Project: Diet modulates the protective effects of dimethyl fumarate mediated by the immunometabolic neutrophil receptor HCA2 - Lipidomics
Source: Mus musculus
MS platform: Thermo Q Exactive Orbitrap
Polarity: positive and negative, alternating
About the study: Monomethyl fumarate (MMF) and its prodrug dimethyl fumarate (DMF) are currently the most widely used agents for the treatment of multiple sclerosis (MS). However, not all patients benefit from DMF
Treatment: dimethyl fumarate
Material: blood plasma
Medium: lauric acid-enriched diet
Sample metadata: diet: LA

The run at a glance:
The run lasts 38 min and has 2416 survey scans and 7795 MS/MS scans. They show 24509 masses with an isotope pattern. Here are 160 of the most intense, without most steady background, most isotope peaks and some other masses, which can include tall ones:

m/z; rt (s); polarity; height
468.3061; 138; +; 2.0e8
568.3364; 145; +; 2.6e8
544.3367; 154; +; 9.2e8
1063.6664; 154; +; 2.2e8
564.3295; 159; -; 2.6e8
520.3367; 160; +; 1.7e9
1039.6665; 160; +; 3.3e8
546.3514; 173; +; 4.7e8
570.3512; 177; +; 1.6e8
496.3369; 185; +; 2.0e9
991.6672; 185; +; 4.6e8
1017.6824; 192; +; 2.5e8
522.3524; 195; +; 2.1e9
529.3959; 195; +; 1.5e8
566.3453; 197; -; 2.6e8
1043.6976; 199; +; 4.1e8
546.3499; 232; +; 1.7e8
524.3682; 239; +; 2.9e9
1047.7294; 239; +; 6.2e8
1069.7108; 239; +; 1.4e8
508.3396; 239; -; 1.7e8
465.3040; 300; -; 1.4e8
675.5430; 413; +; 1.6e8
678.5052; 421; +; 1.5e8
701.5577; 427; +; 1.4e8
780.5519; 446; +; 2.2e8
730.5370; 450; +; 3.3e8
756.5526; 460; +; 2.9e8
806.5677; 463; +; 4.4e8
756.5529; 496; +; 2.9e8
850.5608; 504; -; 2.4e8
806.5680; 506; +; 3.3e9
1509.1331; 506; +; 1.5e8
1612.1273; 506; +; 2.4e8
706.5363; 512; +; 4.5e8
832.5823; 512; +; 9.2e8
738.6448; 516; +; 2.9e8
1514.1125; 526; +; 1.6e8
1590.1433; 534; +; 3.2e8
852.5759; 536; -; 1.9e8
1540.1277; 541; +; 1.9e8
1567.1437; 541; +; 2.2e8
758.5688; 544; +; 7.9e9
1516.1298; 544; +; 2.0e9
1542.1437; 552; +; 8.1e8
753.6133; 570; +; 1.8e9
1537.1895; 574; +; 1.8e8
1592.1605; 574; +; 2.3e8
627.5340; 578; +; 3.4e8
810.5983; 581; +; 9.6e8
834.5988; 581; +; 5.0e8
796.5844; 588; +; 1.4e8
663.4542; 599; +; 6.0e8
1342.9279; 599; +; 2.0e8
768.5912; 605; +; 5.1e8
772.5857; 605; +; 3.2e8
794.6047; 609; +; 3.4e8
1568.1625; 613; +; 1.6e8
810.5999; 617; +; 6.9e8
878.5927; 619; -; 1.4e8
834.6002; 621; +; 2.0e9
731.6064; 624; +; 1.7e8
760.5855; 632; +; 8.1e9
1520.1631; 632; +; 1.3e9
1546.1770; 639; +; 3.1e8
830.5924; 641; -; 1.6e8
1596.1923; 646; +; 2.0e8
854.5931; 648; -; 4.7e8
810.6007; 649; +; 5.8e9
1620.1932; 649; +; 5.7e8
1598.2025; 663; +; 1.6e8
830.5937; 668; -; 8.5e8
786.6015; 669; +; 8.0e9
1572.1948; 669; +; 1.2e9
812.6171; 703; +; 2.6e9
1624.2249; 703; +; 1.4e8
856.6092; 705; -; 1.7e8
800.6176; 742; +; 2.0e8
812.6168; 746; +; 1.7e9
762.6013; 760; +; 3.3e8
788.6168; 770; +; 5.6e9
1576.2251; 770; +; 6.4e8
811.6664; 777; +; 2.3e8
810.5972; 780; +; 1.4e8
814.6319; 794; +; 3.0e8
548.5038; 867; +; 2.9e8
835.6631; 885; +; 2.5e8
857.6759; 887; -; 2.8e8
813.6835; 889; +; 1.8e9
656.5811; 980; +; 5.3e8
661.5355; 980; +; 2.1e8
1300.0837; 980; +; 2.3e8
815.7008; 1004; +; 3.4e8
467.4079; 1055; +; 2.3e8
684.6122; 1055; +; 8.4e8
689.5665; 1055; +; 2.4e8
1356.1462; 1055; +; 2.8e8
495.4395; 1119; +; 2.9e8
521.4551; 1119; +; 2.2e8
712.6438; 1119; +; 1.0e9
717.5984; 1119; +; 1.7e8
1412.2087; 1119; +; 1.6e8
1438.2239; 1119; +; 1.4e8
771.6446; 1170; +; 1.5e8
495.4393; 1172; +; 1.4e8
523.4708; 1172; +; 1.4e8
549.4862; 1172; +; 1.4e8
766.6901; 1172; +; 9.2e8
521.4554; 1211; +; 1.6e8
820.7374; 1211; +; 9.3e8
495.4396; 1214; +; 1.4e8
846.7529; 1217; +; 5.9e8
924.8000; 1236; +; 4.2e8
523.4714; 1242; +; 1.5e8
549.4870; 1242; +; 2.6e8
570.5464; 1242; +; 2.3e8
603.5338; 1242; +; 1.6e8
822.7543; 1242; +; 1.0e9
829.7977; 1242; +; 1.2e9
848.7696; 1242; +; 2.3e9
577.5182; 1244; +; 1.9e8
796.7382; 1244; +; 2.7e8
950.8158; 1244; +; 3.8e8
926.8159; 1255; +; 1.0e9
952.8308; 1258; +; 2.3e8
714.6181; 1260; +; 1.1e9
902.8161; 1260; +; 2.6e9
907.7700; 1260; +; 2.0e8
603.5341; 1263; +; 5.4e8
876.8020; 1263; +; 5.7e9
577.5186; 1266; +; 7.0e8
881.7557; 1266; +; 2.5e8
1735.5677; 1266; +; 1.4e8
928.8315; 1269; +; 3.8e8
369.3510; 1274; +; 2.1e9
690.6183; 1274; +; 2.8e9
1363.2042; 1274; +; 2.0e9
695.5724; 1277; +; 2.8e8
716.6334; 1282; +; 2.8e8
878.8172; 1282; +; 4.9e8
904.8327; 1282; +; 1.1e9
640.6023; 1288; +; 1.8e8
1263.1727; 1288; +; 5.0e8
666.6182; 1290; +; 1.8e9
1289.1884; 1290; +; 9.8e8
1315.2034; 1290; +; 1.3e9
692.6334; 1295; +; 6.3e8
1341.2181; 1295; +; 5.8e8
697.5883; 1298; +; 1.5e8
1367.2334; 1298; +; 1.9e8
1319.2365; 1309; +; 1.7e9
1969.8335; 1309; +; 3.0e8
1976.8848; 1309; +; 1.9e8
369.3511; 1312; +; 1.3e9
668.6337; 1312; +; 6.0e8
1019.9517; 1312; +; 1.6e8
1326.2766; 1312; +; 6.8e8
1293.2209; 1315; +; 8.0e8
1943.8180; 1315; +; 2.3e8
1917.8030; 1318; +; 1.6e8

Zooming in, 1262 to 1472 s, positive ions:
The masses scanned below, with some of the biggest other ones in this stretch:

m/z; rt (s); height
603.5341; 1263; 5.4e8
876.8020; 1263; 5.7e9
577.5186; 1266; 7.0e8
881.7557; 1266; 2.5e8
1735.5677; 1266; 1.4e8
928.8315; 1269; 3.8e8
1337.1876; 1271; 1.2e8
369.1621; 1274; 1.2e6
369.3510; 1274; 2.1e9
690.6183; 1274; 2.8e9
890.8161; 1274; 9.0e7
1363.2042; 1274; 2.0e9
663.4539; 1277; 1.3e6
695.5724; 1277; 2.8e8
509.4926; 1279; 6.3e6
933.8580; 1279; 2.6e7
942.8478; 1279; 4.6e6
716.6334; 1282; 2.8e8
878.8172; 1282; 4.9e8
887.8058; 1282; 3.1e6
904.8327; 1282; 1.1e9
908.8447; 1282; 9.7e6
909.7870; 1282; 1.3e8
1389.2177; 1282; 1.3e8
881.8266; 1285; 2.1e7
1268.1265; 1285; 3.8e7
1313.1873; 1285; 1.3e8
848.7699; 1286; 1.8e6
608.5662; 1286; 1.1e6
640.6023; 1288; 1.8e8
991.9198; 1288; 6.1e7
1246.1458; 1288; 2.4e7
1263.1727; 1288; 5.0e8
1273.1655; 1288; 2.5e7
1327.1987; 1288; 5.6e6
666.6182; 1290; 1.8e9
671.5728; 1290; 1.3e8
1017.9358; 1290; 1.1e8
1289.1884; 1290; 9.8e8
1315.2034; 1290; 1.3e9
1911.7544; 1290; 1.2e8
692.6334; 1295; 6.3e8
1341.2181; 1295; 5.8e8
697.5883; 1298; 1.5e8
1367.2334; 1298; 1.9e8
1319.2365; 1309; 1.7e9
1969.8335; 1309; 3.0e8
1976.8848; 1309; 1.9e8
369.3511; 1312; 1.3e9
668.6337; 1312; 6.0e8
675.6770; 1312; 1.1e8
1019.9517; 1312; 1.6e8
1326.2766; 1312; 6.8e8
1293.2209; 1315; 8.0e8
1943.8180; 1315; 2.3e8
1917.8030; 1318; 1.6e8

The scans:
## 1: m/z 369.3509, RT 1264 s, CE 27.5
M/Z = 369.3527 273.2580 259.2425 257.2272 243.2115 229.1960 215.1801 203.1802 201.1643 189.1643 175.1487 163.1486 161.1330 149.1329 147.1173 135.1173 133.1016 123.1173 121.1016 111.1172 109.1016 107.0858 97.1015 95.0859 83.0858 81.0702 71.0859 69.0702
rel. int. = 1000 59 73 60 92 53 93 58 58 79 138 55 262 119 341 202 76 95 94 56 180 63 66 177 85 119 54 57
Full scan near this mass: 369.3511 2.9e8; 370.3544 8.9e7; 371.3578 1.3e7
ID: The ion is C27H45+. (p = 1.00). Class: Steroids and steroid derivatives.
Fragment ions: 69.0702 C5H9+ | 71.0859 C5H11+ | 81.0702 C6H9+ | 83.0858 C6H11+ | 95.0859 C7H11+ | 97.1015 C7H13+ | 107.0858 C8H11+ | 109.1016 C8H13+ | 111.1172 C8H15+ | 121.1016 C9H13+ | 123.1173 C9H15+ | 133.1016 C10H13+ | 135.1173 C10H15+ | 147.1173 C11H15+ | 149.1329 C11H17+ | 161.1330 C12H17+ | 163.1486 C12H19+ | 175.1487 C13H19+ | 189.1643 C14H21+ | 201.1643 C15H21+ | 203.1802 C15H23+ | 215.1801 C16H23+ | 229.1960 C17H25+ | 243.2115 C18H27+ | 257.2272 C19H29+ | 259.2425 C19H31+ | 273.2580 C20H33+ | 369.3527 C27H45+ precursor

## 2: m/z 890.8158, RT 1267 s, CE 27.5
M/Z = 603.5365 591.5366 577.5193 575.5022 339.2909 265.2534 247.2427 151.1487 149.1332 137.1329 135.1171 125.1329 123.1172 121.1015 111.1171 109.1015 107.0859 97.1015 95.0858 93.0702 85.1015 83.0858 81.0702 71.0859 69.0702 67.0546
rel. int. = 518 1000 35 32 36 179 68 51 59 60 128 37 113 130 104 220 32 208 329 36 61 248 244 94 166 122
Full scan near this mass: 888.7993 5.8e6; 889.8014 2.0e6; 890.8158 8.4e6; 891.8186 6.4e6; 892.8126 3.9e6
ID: Ion formula probably C56H106NO6+.

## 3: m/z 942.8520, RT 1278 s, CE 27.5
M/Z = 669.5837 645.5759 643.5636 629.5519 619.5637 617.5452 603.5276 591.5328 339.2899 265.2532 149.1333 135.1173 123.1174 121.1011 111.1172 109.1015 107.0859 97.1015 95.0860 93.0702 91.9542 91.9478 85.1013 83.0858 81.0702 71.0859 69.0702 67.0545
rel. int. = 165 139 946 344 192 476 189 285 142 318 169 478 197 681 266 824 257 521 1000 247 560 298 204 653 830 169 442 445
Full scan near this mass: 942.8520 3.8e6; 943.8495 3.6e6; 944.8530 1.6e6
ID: Ion formula probably C60H112NO6+. (p = 0.81).
Fragment ions: 67.0545 C5H7+ | 69.0702 C5H9+ | 71.0859 C5H11+ | 81.0702 C6H9+ | 83.0858 C6H11+ | 85.1013 C6H13+ | 93.0702 C7H9+ | 95.0860 C7H11+ | 97.1015 C7H13+ | 107.0859 C8H11+ | 109.1015 C8H13+ | 111.1172 C8H15+ | 121.1011 C9H13+ | 123.1174 C9H15+ | 135.1173 C10H15+ | 149.1333 C11H17+ | 265.2532 C18H33O+ | 339.2899 C21H39O3+ | 591.5328 C38H71O4+ | 619.5637 C40H75O4+ | 629.5519 C41H73O4+ | 643.5636 C42H75O4+ | 669.5837 C44H77O4+

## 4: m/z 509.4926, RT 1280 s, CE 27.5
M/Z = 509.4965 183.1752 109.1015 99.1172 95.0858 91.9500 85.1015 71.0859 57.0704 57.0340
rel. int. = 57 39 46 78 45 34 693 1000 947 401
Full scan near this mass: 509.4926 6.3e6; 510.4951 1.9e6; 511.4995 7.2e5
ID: Ion formula probably C33H65O3+. (p = 0.80).
Fragment ions: 57.0340 C3H5O+ | 57.0704 C4H9+ | 71.0859 C5H11+ | 85.1015 C6H13+ | 95.0858 C7H11+ | 99.1172 C7H15+ | 109.1015 C8H13+ | 509.4965 C33H65O3+ precursor

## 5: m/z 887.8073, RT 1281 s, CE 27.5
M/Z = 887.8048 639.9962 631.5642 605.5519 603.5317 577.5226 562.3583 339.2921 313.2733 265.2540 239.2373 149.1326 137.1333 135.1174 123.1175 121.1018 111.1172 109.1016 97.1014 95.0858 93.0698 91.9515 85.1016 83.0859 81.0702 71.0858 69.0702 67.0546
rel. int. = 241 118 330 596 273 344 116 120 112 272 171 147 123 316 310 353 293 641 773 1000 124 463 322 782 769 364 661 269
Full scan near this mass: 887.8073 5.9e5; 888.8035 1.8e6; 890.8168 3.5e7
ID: Small ions: 137.1333 C10H17+, 135.1174 C10H15+, 123.1175 C9H15+, 121.1018 C9H13+, 111.1172 C8H15+, 109.1016 C8H13+, 97.1014 C7H13+, 95.0858 C7H11+, 85.1016 C6H13+, 83.0859 C6H11+, 81.0702 C6H9+, 71.0858 C5H11+, 69.0702 C5H9+, 67.0546 C5H7+.

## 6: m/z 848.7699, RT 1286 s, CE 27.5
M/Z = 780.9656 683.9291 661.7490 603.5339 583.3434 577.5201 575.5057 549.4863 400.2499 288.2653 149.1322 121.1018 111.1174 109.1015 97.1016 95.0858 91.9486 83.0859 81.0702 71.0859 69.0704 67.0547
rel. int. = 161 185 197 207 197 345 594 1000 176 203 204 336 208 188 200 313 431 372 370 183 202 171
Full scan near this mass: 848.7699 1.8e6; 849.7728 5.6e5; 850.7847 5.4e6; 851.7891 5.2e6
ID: Lipid: TG 50:2 (C53H98O6, [M+NH4]+). Only the total of carbons and double bonds is known.
Fragment ions: 67.0547 C5H7+ | 69.0704 C5H9+ | 71.0859 C5H11+ | 81.0702 C6H9+ | 83.0859 C6H11+ | 95.0858 C7H11+ | 97.1016 C7H13+ | 109.1015 C8H13+ | 111.1174 C8H15+ | 121.1018 C9H13+ | 149.1322 C11H17+ | 549.4863 C35H65O4+ | 575.5057 C37H67O4+ | 577.5201 C37H69O4+ | 603.5339 C39H71O4+

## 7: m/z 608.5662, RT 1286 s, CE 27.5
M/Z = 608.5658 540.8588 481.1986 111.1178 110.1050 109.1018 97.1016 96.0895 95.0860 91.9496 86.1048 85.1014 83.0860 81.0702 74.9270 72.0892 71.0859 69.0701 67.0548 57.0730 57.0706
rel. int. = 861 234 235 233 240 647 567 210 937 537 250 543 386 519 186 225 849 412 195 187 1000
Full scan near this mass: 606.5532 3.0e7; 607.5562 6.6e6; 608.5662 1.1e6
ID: Formula candidates: C38H74NO4+, score 0.15. Small ions: 111.1178 C8H15+, 109.1018 C8H13+, 97.1016 C7H13+, 95.0860 C7H11+, 85.1014 C6H13+, 83.0860 C6H11+, 81.0702 C6H9+, 71.0859 C5H11+, 69.0701 C5H9+, 67.0548 C5H7+, 57.0706 C4H9+.

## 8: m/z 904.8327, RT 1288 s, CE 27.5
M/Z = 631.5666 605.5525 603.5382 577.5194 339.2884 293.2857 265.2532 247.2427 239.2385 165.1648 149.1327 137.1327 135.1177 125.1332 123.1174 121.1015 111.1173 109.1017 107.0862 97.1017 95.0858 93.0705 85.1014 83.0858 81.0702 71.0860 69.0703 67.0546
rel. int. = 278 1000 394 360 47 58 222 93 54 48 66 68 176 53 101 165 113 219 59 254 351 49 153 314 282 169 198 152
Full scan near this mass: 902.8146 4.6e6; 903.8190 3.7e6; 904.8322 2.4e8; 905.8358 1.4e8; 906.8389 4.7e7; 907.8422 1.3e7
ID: Lipid: TG 54:2 (C57H106O6, [M+NH4]+).
Fragment ions: 67.0546 C5H7+ | 69.0703 C5H9+ | 71.0860 C5H11+ | 81.0702 C6H9+ | 83.0858 C6H11+ | 85.1014 C6H13+ | 93.0705 C7H9+ | 95.0858 C7H11+ | 97.1017 C7H13+ | 107.0862 C8H11+ | 109.1017 C8H13+ | 111.1173 C8H15+ | 121.1015 C9H13+ | 123.1174 C9H15+ | 125.1332 C9H17+ | 135.1177 C10H15+ | 137.1327 C10H17+ | 149.1327 C11H17+ | 165.1648 C12H21+ | 239.2385 C16H31O+ | 247.2427 C18H31+ | 265.2532 C18H33O+ | 293.2857 C20H37O+ | 339.2884 C21H39O3+ | 577.5194 C37H69O4+ | 603.5382 C39H71O4+ | 605.5525 C39H73O4+ | 631.5666 C41H75O4+

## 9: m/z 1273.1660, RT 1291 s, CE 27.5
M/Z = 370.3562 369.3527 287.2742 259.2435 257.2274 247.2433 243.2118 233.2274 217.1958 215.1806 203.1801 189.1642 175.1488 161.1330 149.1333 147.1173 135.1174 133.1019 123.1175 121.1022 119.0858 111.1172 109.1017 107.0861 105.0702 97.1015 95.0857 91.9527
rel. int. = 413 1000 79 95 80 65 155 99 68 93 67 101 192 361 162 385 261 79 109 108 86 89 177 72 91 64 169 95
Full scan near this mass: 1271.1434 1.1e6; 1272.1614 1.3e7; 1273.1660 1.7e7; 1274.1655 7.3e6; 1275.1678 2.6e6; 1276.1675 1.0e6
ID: Small ions: 161.1330 C12H17+, 149.1333 C11H17+, 147.1173 C11H15+, 135.1174 C10H15+, 133.1019 C10H13+, 123.1175 C9H15+, 121.1022 C9H13+, 119.0858 C9H11+, 111.1172 C8H15+, 109.1017 C8H13+, 107.0861 C8H11+, 105.0702 C8H9+, 97.1015 C7H13+, 95.0857 C7H11+.

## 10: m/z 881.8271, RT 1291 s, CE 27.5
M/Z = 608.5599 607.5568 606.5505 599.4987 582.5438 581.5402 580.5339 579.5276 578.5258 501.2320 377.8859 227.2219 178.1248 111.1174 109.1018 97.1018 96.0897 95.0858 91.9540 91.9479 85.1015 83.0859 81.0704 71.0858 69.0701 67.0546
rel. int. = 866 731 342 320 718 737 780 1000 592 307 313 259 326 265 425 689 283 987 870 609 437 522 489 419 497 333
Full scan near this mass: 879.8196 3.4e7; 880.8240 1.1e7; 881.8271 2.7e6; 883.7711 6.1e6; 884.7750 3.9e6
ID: Ion formula probably C54H109N2O6+. This ion alone may not settle the call. (p = 0.88).
Fragment ions: 67.0546 C5H7+ | 69.0701 C5H9+ | 71.0858 C5H11+ | 81.0704 C6H9+ | 83.0859 C6H11+ | 85.1015 C6H13+ | 95.0858 C7H11+ | 97.1018 C7H13+ | 109.1018 C8H13+ | 111.1174 C8H15+ | 178.1248 C11H16NO+ | 580.5339 C36H70NO4+ | 582.5438 C36H72NO4+ | 599.4987 C34H67N2O6+ | 608.5599 C38H74NO4+

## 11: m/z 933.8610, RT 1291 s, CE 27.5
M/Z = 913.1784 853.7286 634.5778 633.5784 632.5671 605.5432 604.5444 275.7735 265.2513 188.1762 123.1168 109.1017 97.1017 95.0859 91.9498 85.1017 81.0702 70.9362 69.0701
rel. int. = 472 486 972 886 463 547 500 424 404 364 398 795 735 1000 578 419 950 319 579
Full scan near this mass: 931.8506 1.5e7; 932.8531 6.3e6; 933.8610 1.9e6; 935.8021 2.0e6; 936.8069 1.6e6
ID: The ion is C58H113N2O6+. This ion alone may not settle the call. (p = 0.96).
Fragment ions: 69.0701 C5H9+ | 81.0702 C6H9+ | 85.1017 C6H13+ | 95.0859 C7H11+ | 97.1017 C7H13+ | 109.1017 C8H13+ | 123.1168 C9H15+ | 265.2513 C18H33O+ | 605.5432 C34H73N2O6+ | 632.5671 C40H74NO4+ | 634.5778 C40H76NO4+

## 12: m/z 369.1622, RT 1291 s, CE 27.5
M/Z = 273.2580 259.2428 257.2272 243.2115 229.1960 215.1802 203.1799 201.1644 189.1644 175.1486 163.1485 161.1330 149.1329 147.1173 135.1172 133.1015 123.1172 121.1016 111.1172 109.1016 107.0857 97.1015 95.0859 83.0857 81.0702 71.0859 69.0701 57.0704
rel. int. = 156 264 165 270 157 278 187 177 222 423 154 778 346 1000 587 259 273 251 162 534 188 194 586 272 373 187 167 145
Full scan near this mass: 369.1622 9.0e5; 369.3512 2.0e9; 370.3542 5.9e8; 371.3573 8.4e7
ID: Formula candidates: C21H25N2O2S+, score 0.22. Small ions: 163.1485 C12H19+, 161.1330 C12H17+, 149.1329 C11H17+, 147.1173 C11H15+, 135.1172 C10H15+, 133.1015 C10H13+, 123.1172 C9H15+, 121.1016 C9H13+, 111.1172 C8H15+, 109.1016 C8H13+, 107.0857 C8H11+, 97.1015 C7H13+, 95.0859 C7H11+, 83.0857 C6H11+, 81.0702 C6H9+, 71.0859 C5H11+, 69.0701 C5H9+, 57.0704 C4H9+. The spectrum may be mixed.

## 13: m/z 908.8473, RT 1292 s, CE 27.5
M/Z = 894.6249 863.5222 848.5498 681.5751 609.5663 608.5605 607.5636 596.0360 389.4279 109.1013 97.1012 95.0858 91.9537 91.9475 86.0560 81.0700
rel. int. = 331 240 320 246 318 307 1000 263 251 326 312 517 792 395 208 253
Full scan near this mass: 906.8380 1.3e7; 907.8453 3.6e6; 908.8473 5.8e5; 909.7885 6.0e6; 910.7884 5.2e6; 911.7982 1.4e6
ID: Small ions: 109.1013 C8H13+, 97.1012 C7H13+, 95.0858 C7H11+, 81.0700 C6H9+.

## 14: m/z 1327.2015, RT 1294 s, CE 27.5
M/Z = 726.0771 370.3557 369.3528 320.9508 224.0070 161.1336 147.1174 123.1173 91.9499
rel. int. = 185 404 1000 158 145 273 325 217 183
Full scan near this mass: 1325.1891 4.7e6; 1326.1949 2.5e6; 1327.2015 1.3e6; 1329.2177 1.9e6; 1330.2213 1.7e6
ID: Small ions: 161.1336 C12H17+, 147.1174 C11H15+, 123.1173 C9H15+.

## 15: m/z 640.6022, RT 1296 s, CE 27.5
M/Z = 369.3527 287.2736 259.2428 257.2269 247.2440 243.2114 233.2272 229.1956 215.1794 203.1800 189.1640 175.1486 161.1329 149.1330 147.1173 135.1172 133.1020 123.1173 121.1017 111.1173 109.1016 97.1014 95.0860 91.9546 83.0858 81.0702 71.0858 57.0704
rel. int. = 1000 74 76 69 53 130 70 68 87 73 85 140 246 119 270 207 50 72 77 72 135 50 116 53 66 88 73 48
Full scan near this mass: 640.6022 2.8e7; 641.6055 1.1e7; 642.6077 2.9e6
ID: [M+NH4]+ of CE 16:1, C43H74O2 (rule-based lipid annotation).
Fragment ions: 57.0704 C4H9+ | 71.0858 C5H11+ | 81.0702 C6H9+ | 83.0858 C6H11+ | 95.0860 C7H11+ | 97.1014 C7H13+ | 109.1016 C8H13+ | 111.1173 C8H15+ | 121.1017 C9H13+ | 123.1173 C9H15+ | 133.1020 C10H13+ | 135.1172 C10H15+ | 147.1173 C11H15+ | 149.1330 C11H17+ | 161.1329 C12H17+ | 175.1486 C13H19+ | 189.1640 C14H21+ | 203.1800 C15H23+ | 215.1794 C16H23+ | 229.1956 C17H25+ | 233.2272 C17H29+ | 243.2114 C18H27+ | 247.2440 C18H31+ | 257.2269 C19H29+ | 259.2428 C19H31+ | 287.2736 C21H35+ | 369.3527 C27H45+

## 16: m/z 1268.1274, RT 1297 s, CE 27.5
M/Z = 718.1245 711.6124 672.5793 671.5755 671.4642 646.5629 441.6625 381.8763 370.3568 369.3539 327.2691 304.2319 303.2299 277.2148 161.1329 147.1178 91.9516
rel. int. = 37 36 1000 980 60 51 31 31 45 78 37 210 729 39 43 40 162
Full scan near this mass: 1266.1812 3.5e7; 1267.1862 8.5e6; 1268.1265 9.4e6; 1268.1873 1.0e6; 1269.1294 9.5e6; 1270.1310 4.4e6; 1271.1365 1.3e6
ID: The ion is C86H148NaO4+. This ion alone may not settle the call. Some main peaks are unassigned, so the spectrum may be mixed.

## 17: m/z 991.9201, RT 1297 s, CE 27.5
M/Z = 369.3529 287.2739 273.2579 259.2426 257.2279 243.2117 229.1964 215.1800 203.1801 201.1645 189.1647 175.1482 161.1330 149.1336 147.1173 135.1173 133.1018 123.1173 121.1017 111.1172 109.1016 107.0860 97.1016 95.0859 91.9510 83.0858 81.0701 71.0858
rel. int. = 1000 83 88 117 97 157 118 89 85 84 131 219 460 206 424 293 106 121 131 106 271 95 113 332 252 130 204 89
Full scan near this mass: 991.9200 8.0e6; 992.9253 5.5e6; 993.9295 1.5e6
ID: Small ions: 161.1330 C12H17+, 149.1336 C11H17+, 147.1173 C11H15+, 135.1173 C10H15+, 133.1018 C10H13+, 123.1173 C9H15+, 121.1017 C9H13+, 111.1172 C8H15+, 109.1016 C8H13+, 107.0860 C8H11+, 97.1016 C7H13+, 95.0859 C7H11+, 83.0858 C6H11+, 81.0701 C6H9+, 71.0858 C5H11+.

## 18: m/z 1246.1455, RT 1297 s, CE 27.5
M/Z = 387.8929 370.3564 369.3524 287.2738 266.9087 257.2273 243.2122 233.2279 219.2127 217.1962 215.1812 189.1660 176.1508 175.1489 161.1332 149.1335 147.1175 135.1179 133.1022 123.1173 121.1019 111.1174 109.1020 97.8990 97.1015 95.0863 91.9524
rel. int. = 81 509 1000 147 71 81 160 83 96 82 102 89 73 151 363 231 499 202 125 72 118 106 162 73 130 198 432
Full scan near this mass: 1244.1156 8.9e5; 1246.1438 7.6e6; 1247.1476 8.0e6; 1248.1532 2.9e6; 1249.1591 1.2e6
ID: Appears at about the same time as scan 15, and together they fit one molecule, C43H74O2, as [M+NH4]+ there and [2M+H]+ here. [2M+H]+ of CE 16:1, C43H74O2. This ion alone may not settle the call. (p = 0.91).
Fragment ions: 95.0863 C7H11+ | 97.1015 C7H13+ | 109.1020 C8H13+ | 111.1174 C8H15+ | 121.1019 C9H13+ | 123.1173 C9H15+ | 133.1022 C10H13+ | 135.1179 C10H15+ | 147.1175 C11H15+ | 149.1335 C11H17+ | 161.1332 C12H17+ | 175.1489 C13H19+ | 189.1660 C14H21+ | 215.1812 C16H23+ | 217.1962 C16H25+ | 219.2127 C16H27+ | 233.2279 C17H29+ | 243.2122 C18H27+ | 257.2273 C19H29+ | 287.2738 C21H35+ | 369.3524 C27H45+

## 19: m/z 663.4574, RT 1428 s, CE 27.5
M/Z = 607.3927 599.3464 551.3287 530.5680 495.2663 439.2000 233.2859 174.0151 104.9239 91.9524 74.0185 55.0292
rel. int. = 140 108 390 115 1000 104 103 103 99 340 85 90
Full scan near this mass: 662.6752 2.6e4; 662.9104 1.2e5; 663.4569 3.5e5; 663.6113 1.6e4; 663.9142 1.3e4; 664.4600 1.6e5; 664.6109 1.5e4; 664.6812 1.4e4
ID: Tentatively Tris(2,4-di-tert-butylphenyl)phosphate, CC(C)(C)c1ccc(OP(=O)(Oc2ccc(C(C)(C)C)cc2C(C)(C)C)Oc2ccc(C(C)(C)C)cc2C(C)(C)C)c(C(C)(C)C)c1 (C42H63O4P, [M+H]+). This scan alone may not settle the call. (p = 0.64).
Ranked candidates for C42H63O4P [M+H]+: Tris(2,4-di-tert-butylphenyl)phosphate, CC(C)(C)c1ccc(OP(=O)(Oc2ccc(C(C)(C)C)cc2C(C)(C)C)Oc2ccc(C(C)(C)C)cc2C(C)(C)C)c(C(C)(C)C)c1 0.64 | tris(3,5-ditert-butylphenyl) phosphate, CC(C)(C)c1cc(OP(=O)(Oc2cc(C(C)(C)C)cc(C(C)(C)C)c2)Oc2cc(C(C)(C)C)cc(C(C)(C)C)c2)cc(C(C)(C)C)c1 0.06 | none of these 0.30
Fragment ions: 495.2663 C30H40O4P+ | 551.3287 C34H48O4P+ | 607.3927 C38H56O4P+

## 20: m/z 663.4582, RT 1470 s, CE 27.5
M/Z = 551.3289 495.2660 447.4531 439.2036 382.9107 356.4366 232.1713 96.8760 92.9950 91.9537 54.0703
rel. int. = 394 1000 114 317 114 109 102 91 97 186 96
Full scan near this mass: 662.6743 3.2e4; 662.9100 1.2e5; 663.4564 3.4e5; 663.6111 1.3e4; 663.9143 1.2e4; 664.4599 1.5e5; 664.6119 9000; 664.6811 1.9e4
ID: Tentatively Tris(2,4-di-tert-butylphenyl)phosphate, CC(C)(C)c1ccc(OP(=O)(Oc2ccc(C(C)(C)C)cc2C(C)(C)C)Oc2ccc(C(C)(C)C)cc2C(C)(C)C)c(C(C)(C)C)c1 (C42H63O4P, [M+H]+). This scan alone may not settle the call. (p = 0.63).
Ranked candidates for C42H63O4P [M+H]+: Tris(2,4-di-tert-butylphenyl)phosphate, CC(C)(C)c1ccc(OP(=O)(Oc2ccc(C(C)(C)C)cc2C(C)(C)C)Oc2ccc(C(C)(C)C)cc2C(C)(C)C)c(C(C)(C)C)c1 0.63 | tris(3,5-ditert-butylphenyl) phosphate, CC(C)(C)c1cc(OP(=O)(Oc2cc(C(C)(C)C)cc(C(C)(C)C)c2)Oc2cc(C(C)(C)C)cc(C(C)(C)C)c2)cc(C(C)(C)C)c1 0.06 | none of these 0.31
Fragment ions: 439.2036 C26H32O4P+ | 495.2660 C30H40O4P+ | 551.3289 C34H48O4P+

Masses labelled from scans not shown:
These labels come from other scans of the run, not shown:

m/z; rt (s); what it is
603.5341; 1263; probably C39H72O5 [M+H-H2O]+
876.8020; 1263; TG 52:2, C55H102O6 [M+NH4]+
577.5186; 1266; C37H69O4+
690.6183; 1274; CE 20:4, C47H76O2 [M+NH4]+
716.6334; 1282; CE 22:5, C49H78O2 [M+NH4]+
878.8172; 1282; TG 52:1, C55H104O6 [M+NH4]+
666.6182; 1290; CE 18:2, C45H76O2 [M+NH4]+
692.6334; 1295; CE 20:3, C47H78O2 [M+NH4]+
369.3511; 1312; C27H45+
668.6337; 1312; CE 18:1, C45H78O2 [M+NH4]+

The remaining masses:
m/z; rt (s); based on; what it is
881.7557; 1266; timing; probably [M+Na]+ of the molecule that gives 876.8020 (TG 52:2)
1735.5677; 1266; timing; probably [2M+NH4]+ of the molecule that gives 876.8020 (TG 52:2)
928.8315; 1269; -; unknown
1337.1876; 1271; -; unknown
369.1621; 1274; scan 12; unknown
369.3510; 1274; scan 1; C27H45+
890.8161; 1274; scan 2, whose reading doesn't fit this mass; unknown
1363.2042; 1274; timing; probably [2M+NH4]+ of the molecule that gives 690.6183 (CE 20:4)
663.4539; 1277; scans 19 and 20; tentatively Tris(2,4-di-tert-butylphenyl)phosphate, C42H63O4P [M+H]+, usually a lab contaminant
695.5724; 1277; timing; probably [M+Na]+ of the molecule that gives 690.6183 (CE 20:4)
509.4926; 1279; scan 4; tentatively C33H65O3+
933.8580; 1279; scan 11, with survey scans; probably an isotope peak of 930.8474, and not the ion that its scan alone suggests
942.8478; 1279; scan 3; tentatively C60H112NO6+
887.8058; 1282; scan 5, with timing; probably [M+H]+ of the molecule that gives 904.8327 (TG 54:2)
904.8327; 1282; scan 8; TG 54:2, C57H106O6 [M+NH4]+
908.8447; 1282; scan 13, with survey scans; probably an isotope peak of 904.8327
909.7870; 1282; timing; probably [M+Na]+ of the molecule that gives 904.8327 (TG 54:2)
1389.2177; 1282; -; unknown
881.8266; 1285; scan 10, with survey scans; probably an isotope peak of 878.8172, and not the ion that its scan alone suggests
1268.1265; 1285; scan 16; probably C86H148NaO4+ (the spectrum may be mixed)
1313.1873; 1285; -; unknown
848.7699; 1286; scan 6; TG 50:2, C53H98O6 [M+NH4]+
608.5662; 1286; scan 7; unknown
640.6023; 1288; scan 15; CE 16:1, C43H74O2 [M+NH4]+
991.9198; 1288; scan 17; unknown
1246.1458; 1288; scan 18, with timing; probably [2M+H]+ of the molecule that gives 640.6023 (CE 16:1)
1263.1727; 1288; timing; probably [2M+NH4]+ of the molecule that gives 640.6023 (CE 16:1)
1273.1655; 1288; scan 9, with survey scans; probably an isotope peak of 1272.1611
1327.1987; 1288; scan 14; unknown
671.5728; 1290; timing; probably [M+Na]+ of the molecule that gives 666.6182 (CE 18:2)
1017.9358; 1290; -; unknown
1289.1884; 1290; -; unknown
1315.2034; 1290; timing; probably [2M+NH4]+ of the molecule that gives 666.6182 (CE 18:2)
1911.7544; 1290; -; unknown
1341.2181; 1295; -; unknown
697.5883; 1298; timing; probably [M+Na]+ of the molecule that gives 692.6334 (CE 20:3)
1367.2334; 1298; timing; probably [2M+NH4]+ of the molecule that gives 692.6334 (CE 20:3)
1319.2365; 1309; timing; probably [2M+NH4]+ of the molecule that gives 668.6337 (CE 18:1)
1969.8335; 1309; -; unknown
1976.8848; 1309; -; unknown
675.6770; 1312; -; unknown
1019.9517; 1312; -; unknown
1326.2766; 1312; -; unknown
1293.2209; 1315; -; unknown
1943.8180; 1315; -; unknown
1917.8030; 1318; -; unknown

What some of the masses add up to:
- At 1263 s, 3 masses probably come from one molecule, TG 52:2 (C55H102O6): 876.8020 [M+NH4]+, 881.7557 [M+Na]+ and 1735.5677 [2M+NH4]+.
- At 1274 s, 3 masses probably come from one molecule, CE 20:4 (C47H76O2): 690.6183 [M+NH4]+, 695.5724 [M+Na]+ and 1363.2042 [2M+NH4]+.
- At 1282 s, 3 masses probably come from one molecule, TG 54:2 (C57H106O6): 904.8327 [M+NH4]+, 887.8058 [M+H]+ and 909.7870 [M+Na]+.
- At 1288 s, 3 masses probably come from one molecule, CE 16:1 (C43H74O2): 640.6023 [M+NH4]+, 1246.1458 [2M+H]+ and 1263.1727 [2M+NH4]+.
- At 1290 s, 3 masses probably come from one molecule, CE 18:2 (C45H76O2): 666.6182 [M+NH4]+, 671.5728 [M+Na]+ and 1315.2034 [2M+NH4]+.
- At 1295 s, 3 masses probably come from one molecule, CE 20:3 (C47H78O2): 692.6334 [M+NH4]+, 697.5883 [M+Na]+ and 1367.2334 [2M+NH4]+.
- At 1312 s, 2 masses probably come from one molecule, CE 18:1 (C45H78O2): 668.6337 [M+NH4]+ and 1319.2365 [2M+NH4]+.